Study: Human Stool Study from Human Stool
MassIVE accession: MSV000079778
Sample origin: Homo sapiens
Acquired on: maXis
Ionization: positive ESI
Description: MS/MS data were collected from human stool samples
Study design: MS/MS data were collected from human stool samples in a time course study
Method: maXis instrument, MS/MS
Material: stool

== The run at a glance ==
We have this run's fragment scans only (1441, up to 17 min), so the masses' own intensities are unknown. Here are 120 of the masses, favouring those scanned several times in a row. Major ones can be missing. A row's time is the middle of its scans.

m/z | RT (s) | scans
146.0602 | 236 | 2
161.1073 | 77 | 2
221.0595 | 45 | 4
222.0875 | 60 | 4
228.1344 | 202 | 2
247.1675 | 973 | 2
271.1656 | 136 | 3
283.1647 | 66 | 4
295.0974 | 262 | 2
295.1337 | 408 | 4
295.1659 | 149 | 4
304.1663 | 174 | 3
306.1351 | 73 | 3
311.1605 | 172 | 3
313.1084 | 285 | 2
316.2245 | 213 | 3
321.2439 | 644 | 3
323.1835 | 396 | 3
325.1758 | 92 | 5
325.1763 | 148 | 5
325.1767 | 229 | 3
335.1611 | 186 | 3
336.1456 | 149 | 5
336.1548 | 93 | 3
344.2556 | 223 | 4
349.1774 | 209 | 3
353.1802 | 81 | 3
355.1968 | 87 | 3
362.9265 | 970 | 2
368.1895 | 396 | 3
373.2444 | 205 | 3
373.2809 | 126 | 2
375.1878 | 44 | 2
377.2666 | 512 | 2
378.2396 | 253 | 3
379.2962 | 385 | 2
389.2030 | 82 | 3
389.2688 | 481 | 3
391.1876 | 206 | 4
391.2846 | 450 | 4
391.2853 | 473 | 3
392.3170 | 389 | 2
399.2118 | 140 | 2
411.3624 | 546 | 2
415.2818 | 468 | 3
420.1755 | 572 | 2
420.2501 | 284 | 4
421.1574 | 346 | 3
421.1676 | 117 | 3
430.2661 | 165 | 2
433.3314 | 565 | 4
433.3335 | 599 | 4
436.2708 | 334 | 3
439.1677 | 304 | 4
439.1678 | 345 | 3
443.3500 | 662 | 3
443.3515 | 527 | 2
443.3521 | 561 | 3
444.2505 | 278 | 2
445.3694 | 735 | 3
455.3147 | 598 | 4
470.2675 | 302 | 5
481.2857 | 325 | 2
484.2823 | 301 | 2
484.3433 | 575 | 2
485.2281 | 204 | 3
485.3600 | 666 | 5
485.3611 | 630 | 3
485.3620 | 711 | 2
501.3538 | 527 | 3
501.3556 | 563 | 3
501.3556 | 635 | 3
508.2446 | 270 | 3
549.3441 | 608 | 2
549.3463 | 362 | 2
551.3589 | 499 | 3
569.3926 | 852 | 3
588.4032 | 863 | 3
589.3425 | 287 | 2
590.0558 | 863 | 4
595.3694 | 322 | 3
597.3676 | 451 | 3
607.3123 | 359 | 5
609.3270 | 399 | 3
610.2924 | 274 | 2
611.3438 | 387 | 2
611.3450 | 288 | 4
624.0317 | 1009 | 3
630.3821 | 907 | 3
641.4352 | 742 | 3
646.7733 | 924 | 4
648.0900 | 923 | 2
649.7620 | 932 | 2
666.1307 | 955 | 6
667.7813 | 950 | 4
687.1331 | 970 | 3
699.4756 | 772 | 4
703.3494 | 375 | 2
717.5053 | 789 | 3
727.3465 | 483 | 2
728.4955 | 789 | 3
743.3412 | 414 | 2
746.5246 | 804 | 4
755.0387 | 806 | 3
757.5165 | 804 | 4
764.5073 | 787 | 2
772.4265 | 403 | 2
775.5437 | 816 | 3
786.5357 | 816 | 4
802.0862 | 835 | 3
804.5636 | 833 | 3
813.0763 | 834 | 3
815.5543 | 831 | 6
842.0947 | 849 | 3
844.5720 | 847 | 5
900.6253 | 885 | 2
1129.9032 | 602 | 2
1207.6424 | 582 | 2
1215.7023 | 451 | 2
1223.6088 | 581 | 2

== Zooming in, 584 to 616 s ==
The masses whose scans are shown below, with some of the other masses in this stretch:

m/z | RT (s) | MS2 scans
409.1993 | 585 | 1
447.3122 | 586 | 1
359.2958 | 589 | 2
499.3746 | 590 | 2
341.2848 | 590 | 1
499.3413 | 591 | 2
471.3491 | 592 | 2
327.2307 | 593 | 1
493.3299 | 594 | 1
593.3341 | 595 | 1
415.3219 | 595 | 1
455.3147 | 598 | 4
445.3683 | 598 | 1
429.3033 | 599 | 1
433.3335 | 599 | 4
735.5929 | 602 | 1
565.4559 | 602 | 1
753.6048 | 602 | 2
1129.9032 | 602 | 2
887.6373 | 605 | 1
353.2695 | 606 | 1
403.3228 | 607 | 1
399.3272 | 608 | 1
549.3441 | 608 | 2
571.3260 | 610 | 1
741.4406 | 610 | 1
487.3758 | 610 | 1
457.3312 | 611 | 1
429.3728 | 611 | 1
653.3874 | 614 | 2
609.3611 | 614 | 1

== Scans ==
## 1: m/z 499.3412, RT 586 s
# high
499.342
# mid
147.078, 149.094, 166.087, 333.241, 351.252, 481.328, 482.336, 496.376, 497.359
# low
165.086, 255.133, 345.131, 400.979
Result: Best ion formula, uncertain: C31H47O5+. This scan alone may not settle the call.

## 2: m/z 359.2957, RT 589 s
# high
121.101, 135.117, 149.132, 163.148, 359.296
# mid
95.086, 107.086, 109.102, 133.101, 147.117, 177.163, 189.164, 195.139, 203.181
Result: The ion is C24H39O2+. Estimated probability 1.00.
Peak assignments: 359.296: C24H39O2+ (precursor) | 195.139: C12H19O2+ | 189.164: C14H21+ | 177.163: C13H21+ | 163.148: C12H19+ | 149.132: C11H17+ | 147.117: C11H15+ | 135.117: C10H15+ | 133.101: C10H13+ | 121.101: C9H13+ | 109.102: C8H13+ | 107.086: C8H11+ | 95.086: C7H11+

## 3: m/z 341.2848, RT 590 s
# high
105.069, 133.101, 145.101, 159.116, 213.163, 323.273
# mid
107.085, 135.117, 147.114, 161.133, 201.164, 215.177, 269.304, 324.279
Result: The ion is C24H37O+. Estimated probability 1.00.
Peak assignments: 323.273: C24H35+ (loss of H2O) | 213.163: C16H21+ | 201.164: C15H21+ | 161.133: C12H17+ | 159.116: C12H15+ | 145.101: C11H13+ | 135.117: C10H15+ | 133.101: C10H13+ | 107.085: C8H11+ | 105.069: C8H9+

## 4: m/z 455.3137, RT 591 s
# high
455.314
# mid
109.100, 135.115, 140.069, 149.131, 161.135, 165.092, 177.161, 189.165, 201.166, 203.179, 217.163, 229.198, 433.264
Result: The ion is C27H44NaO4+. This ion alone may not settle the call.

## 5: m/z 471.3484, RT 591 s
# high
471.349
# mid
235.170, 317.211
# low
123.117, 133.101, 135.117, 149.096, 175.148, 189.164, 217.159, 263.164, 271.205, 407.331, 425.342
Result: Likely enoxolone, CC1(C(=O)O)CCC2(C)CCC3(C)C(=CC(=O)C4C5(C)CCC(O)C(C)(C)C5CCC43C)C2C1 (C30H46O4, [M+H]+). Estimated probability 0.86.
Structure candidates for C30H46O4 [M+H]+, most likely first: enoxolone, CC1(C(=O)O)CCC2(C)CCC3(C)C(=CC(=O)C4C5(C)CCC(O)C(C)(C)C5CCC43C)C2C1, p=86% | something else, p=14%
Peak assignments: 471.349: C30H47O4+ (precursor) | 425.342: C29H45O2+ (loss of CH2O2) | 407.331: C29H43O+ (loss of CH2O2 + H2O) | 317.211: C20H29O3+ | 271.205: C19H27O+ | 263.164: C16H23O3+ | 235.170: C15H23O2+ | 217.159: C15H21O+ | 189.164: C14H21+ | 175.148: C13H19+ | 149.096: C10H13O+ | 135.117: C10H15+ | 133.101: C10H13+ | 123.117: C9H15+

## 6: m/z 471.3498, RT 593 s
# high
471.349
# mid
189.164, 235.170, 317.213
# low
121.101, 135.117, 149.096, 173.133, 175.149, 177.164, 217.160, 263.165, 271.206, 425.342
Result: Likely enoxolone, CC1(C(=O)O)CCC2(C)CCC3(C)C(=CC(=O)C4C5(C)CCC(O)C(C)(C)C5CCC43C)C2C1 (C30H46O4, [M+H]+). Estimated probability 0.86.
Structure candidates for C30H46O4 [M+H]+, most likely first: enoxolone, CC1(C(=O)O)CCC2(C)CCC3(C)C(=CC(=O)C4C5(C)CCC(O)C(C)(C)C5CCC43C)C2C1, p=86% | something else, p=14%
Peak assignments: 471.349: C30H47O4+ (precursor) | 425.342: C29H45O2+ (loss of CH2O2) | 317.213: C20H29O3+ | 271.206: C19H27O+ | 263.165: C16H23O3+ | 235.170: C15H23O2+ | 217.160: C15H21O+ | 189.164: C14H21+ | 177.164: C13H21+ | 175.149: C13H19+ | 173.133: C13H17+ | 149.096: C10H13O+ | 135.117: C10H15+ | 121.101: C9H13+

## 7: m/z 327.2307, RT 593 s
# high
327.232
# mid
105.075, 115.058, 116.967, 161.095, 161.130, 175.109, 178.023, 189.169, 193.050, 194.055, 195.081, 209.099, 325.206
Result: Best ion formula, uncertain: C20H32NaO2+. This scan alone may not settle the call. Some main peaks are unassigned, so the spectrum may be mixed.

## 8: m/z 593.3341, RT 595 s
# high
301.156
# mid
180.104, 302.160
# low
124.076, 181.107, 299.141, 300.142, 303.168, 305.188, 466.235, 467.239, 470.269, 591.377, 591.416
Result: C33H45N4O6+; most likely C33H44N4O6 as [M+H]+. No structure assigned. Estimated probability 0.96.
Structure candidates for C33H44N4O6 [M+H]+, most likely first: Urobilinogen, CCC1=C(C)C(Cc2[nH]c(Cc3[nH]c(CC4NC(=O)C(C)=C4CC)c(C)c3CCC(=O)O)c(CCC(=O)O)c2C)NC1=O, p=45% | something else, p=55%
Peak assignments: 305.188: C17H25N2O3+ | 303.168: C12H23N4O5+ | 301.156: C17H21N2O3+

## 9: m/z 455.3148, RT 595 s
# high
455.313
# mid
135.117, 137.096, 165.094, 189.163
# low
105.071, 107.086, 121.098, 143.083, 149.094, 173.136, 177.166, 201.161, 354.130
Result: Best ion formula, uncertain: C29H43O4+. This scan alone may not settle the call.

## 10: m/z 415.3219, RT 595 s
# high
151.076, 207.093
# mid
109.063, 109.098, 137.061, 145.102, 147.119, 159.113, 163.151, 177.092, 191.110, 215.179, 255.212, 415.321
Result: The ion is C27H43O3+. Some main peaks are unassigned, so the spectrum may be mixed.

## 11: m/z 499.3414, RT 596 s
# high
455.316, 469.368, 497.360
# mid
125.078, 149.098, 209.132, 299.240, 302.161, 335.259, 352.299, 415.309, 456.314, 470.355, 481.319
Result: Best ion formula, uncertain: C31H47O5+. This scan alone may not settle the call.

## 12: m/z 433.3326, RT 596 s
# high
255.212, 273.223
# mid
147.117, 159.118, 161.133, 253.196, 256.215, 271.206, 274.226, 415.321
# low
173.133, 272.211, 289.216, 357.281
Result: C27H45O4+; most likely C27H44O4 as [M+H]+. No structure assigned. Estimated probability 0.96.
Peak assignments: 415.321: C27H43O3+ (loss of H2O) | 357.281: C24H37O2+ (loss of C3H8O2) | 289.216: C19H29O2+ | 273.223: C19H29O+ | 271.206: C19H27O+ | 255.212: C19H27+ | 173.133: C13H17+ | 161.133: C12H17+ | 159.118: C12H15+ | 147.117: C11H15+

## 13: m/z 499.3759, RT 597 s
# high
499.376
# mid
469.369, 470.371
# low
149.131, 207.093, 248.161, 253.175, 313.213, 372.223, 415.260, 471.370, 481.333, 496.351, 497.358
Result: Best ion formula, uncertain: C30H52NaO4+.

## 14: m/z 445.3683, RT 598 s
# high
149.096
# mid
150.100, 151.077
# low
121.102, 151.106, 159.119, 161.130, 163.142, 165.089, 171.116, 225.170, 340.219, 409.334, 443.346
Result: The ion is C29H49O3+. Estimated probability 0.91.
Peak assignments: 171.116: C13H15+ | 149.096: C10H13O+ | 121.102: C9H13+

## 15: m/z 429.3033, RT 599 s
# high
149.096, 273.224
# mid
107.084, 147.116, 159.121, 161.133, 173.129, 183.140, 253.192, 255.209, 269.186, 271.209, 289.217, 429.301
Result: Low-mass fragments fit 161.133 C12H17+, 147.116 C11H15+.

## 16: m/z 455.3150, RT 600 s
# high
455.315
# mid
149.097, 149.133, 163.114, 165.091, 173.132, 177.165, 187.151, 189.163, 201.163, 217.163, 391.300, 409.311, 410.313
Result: Elutes with scan 12, and the two masses fit one molecule, C27H44O4, as [M+H]+ there and [M+Na]+ here. So this ion is probably C27H44NaO4+.
Peak assignments: 455.315: C27H44NaO4+ (precursor) | 410.313: C26H43NaO2+• | 391.300: C26H40NaO+ (loss of CH2O2 + H2O) | 201.163: C15H21+ | 177.165: C13H21+ | 173.132: C13H17+ | 165.091: C10H13O2+ | 149.133: C11H17+ | 149.097: C10H13O+

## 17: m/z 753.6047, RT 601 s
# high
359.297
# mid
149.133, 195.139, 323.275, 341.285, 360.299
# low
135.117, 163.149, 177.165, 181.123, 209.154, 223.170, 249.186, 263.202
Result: The ion is C48H81O6+. Estimated probability 1.00.
Peak assignments: 359.297: C24H39O2+ | 341.285: C24H37O+ | 323.275: C24H35+ | 263.202: C17H27O2+ | 249.186: C16H25O2+ | 223.170: C14H23O2+ | 209.154: C13H21O2+ | 195.139: C12H19O2+ | 181.123: C11H17O2+ | 177.165: C13H21+ | 163.149: C12H19+ | 149.133: C11H17+ | 135.117: C10H15+

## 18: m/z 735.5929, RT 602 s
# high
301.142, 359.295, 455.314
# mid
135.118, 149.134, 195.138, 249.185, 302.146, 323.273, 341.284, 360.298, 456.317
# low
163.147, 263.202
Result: Best ion formula, uncertain: C48H79O5+. Estimated probability 0.52.
Structure candidates for C48H78O5 [M+H]+, most likely first: CC(CCC(=O)OC1CCC2(C)C(CCC3C2CCC2(C)C(C(C)CCC(=O)O)CCC32)C1)C1CCC2C3CCC4CC(O)CCC4(C)C3CCC12C, p=11% | something else, p=89%
Peak assignments: 455.314: C29H43O4+ | 359.295: C24H39O2+ | 341.284: C24H37O+ | 323.273: C24H35+ | 301.142: C18H21O4+ | 263.202: C17H27O2+ | 249.185: C16H25O2+ | 195.138: C12H19O2+ | 163.147: C12H19+

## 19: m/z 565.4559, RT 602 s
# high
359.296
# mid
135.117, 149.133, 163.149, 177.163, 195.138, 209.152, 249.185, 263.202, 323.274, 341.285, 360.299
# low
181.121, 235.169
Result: Low-mass fragments fit 163.149 C12H19+, 149.133 C11H17+, 135.117 C10H15+.

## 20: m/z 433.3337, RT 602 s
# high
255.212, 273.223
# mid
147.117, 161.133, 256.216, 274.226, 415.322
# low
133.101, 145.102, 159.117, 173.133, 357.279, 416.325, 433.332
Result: [M+H]+ of C27H44O4; a weak lead is Barbourgenin, CC1C2C(CC3C4CCC5CC(O)CCC5(C)C4CCC32C)OC12CCC(CO)CO2 or something close to it. Estimated probability 0.50.
Peak assignments: 433.332: C27H45O4+ (precursor) | 415.322: C27H43O3+ (loss of H2O) | 357.279: C24H37O2+ (loss of C3H8O2) | 273.223: C19H29O+ | 255.212: C19H27+ | 173.133: C13H17+ | 161.133: C12H17+ | 159.117: C12H15+ | 147.117: C11H15+ | 145.102: C11H13+

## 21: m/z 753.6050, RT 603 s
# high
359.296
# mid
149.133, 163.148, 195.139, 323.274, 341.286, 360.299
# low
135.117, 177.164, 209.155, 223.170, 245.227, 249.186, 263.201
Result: The ion is C48H81O6+. Estimated probability 1.00. Class: Steroids and steroid derivatives.
Peak assignments: 359.296: C24H39O2+ | 341.286: C24H37O+ | 323.274: C24H35+ | 263.201: C17H27O2+ | 249.186: C16H25O2+ | 245.227: C18H29+ | 223.170: C14H23O2+ | 209.155: C13H21O2+ | 195.139: C12H19O2+ | 177.164: C13H21+ | 163.148: C12H19+ | 149.133: C11H17+ | 135.117: C10H15+

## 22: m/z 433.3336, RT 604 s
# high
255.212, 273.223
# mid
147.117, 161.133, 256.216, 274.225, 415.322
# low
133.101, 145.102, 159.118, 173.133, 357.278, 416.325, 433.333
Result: The ion is C27H45O4+. Estimated probability 1.00.
Peak assignments: 433.333: C27H45O4+ (precursor) | 415.322: C27H43O3+ (loss of H2O) | 357.278: C24H37O2+ (loss of C3H8O2) | 273.223: C19H29O+ | 255.212: C19H27+ | 173.133: C13H17+ | 161.133: C12H17+ | 159.118: C12H15+ | 147.117: C11H15+ | 145.102: C11H13+

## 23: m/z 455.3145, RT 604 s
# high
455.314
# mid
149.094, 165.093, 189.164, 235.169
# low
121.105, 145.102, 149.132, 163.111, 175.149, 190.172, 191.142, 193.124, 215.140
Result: Elutes with scan 20, and the two masses fit one molecule, C27H44O4, as [M+H]+ there and [M+Na]+ here. Going by this scan only: Best ion formula, uncertain: C29H43O4+. This scan alone may not settle the call.

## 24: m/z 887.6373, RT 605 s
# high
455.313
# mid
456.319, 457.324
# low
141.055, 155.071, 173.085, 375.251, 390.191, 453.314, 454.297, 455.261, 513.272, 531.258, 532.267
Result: C54H88NaO8+; most likely C27H44O4 as [2M+Na]+. No structure assigned. This ion alone may not settle the call. Estimated probability 0.91.
Peak assignments: 155.071: C8H11O3+ | 141.055: C7H9O3+

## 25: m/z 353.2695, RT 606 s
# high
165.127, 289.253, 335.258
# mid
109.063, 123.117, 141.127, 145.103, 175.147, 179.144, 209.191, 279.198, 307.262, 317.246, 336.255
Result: C21H37O4+; most likely C21H36O4 as [M+H]+. No structure assigned. Estimated probability 0.83.
Peak assignments: 335.258: C21H35O3+ (loss of H2O) | 317.246: C21H33O2+ (loss of 2 H2O) | 307.262: C20H35O2+ (loss of CH2O2) | 289.253: C20H33O+ (loss of CH2O2 + H2O) | 209.191: C14H25O+ | 179.144: C12H19O+ | 175.147: C13H19+ | 165.127: C11H17O+ | 141.127: C9H17O+ | 123.117: C9H15+

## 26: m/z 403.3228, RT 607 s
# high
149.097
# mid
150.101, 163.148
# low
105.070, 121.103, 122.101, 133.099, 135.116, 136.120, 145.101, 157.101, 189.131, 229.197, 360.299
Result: Best ion formula, uncertain: C26H43O3+.

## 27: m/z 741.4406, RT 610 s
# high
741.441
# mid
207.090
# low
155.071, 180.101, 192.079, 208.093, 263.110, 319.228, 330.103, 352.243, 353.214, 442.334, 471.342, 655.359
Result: C37H66NaO13+; most likely C37H66O13 as [M+Na]+. No structure assigned. This ion alone may not settle the call. Estimated probability 0.81.
Peak assignments: 741.441: C37H66NaO13+ (precursor) | 471.342: C28H48NaO4+ | 353.214: C23H29O3+ | 319.228: C20H31O3+ | 263.110: C9H20NaO7+ | 192.079: C11H12O3+• | 155.071: C8H11O3+

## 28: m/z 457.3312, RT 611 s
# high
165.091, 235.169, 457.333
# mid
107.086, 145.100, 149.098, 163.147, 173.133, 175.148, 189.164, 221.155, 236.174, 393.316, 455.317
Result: Best ion formula, uncertain: C29H45O4+. Estimated probability 0.80.
Peak assignments: 457.333: C29H45O4+ (precursor) | 393.316: C28H41O+ (loss of CH2O2 + H2O) | 235.169: C15H23O2+ | 221.155: C14H21O2+ | 189.164: C14H21+ | 175.148: C13H19+ | 173.133: C13H17+ | 165.091: C10H13O2+ | 163.147: C12H19+ | 145.100: C11H13+ | 107.086: C8H11+

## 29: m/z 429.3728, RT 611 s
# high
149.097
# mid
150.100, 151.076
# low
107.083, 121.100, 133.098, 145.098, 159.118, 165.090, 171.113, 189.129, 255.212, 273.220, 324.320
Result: The ion is C29H49O2+. Estimated probability 0.91.
Peak assignments: 273.220: C19H29O+ | 255.212: C19H27+ | 189.129: C13H17O+ | 165.090: C10H13O2+ | 151.076: C9H11O2+ | 149.097: C10H13O+ | 121.100: C9H13+

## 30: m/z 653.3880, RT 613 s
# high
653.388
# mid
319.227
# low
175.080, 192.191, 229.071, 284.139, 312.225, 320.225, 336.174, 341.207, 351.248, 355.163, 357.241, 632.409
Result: The ion is C33H58NaO11+. This ion alone may not settle the call.

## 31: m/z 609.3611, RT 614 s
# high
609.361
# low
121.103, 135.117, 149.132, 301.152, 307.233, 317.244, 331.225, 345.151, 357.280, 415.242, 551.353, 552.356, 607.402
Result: Best ion formula, uncertain: C31H54NaO10+. This ion alone may not settle the call.

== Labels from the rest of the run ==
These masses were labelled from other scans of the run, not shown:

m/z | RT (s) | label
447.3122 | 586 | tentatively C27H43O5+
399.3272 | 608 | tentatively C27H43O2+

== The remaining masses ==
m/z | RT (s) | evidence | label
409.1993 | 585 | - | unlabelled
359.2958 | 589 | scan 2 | C24H39O2+
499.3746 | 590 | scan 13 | tentatively C30H52NaO4+
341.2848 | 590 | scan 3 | C24H37O+
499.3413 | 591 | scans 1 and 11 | tentatively C31H47O5+
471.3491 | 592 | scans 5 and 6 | likely enoxolone, C30H46O4 [M+H]+
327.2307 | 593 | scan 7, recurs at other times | tentatively C20H32NaO2+ (the spectrum may be mixed) (perhaps background, or a peak's tail)
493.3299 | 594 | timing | probably [M+Na]+ of the molecule that gives 471.3491 (likely enoxolone)
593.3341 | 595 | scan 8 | probably C33H44N4O6 [M+H]+
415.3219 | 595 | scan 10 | probably C27H43O3+ (the spectrum may be mixed)
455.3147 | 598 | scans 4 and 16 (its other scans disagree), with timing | probably [M+Na]+ of the molecule that gives 433.3335 (tentatively Barbourgenin or an isomer)
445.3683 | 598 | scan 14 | C29H49O3+
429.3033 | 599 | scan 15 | unlabelled
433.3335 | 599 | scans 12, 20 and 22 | tentatively Barbourgenin or an isomer, C27H44O4 [M+H]+
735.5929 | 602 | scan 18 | tentatively C48H79O5+
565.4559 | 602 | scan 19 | unlabelled
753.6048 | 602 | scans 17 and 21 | C48H81O6+
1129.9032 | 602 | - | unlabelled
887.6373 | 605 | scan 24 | probably C27H44O4 [2M+Na]+
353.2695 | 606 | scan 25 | probably C21H36O4 [M+H]+
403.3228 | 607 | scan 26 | tentatively C26H43O3+
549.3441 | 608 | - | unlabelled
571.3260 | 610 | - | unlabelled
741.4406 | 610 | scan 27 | probably C37H66O13 [M+Na]+
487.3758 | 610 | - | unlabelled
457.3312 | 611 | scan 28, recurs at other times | tentatively C29H45O4+ (perhaps background, or a peak's tail)
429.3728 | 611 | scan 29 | C29H49O2+
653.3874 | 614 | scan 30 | probably C33H58NaO11+
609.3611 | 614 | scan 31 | tentatively C31H54NaO10+

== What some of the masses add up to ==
- At 592 s, 2 masses probably come from one molecule, likely enoxolone (C30H46O4): 471.3491 [M+H]+ and 493.3299 [M+Na]+.
- At 599 s, 2 masses probably come from one molecule, tentatively Barbourgenin or an isomer (C27H44O4): 433.3335 [M+H]+ and 455.3147 [M+Na]+.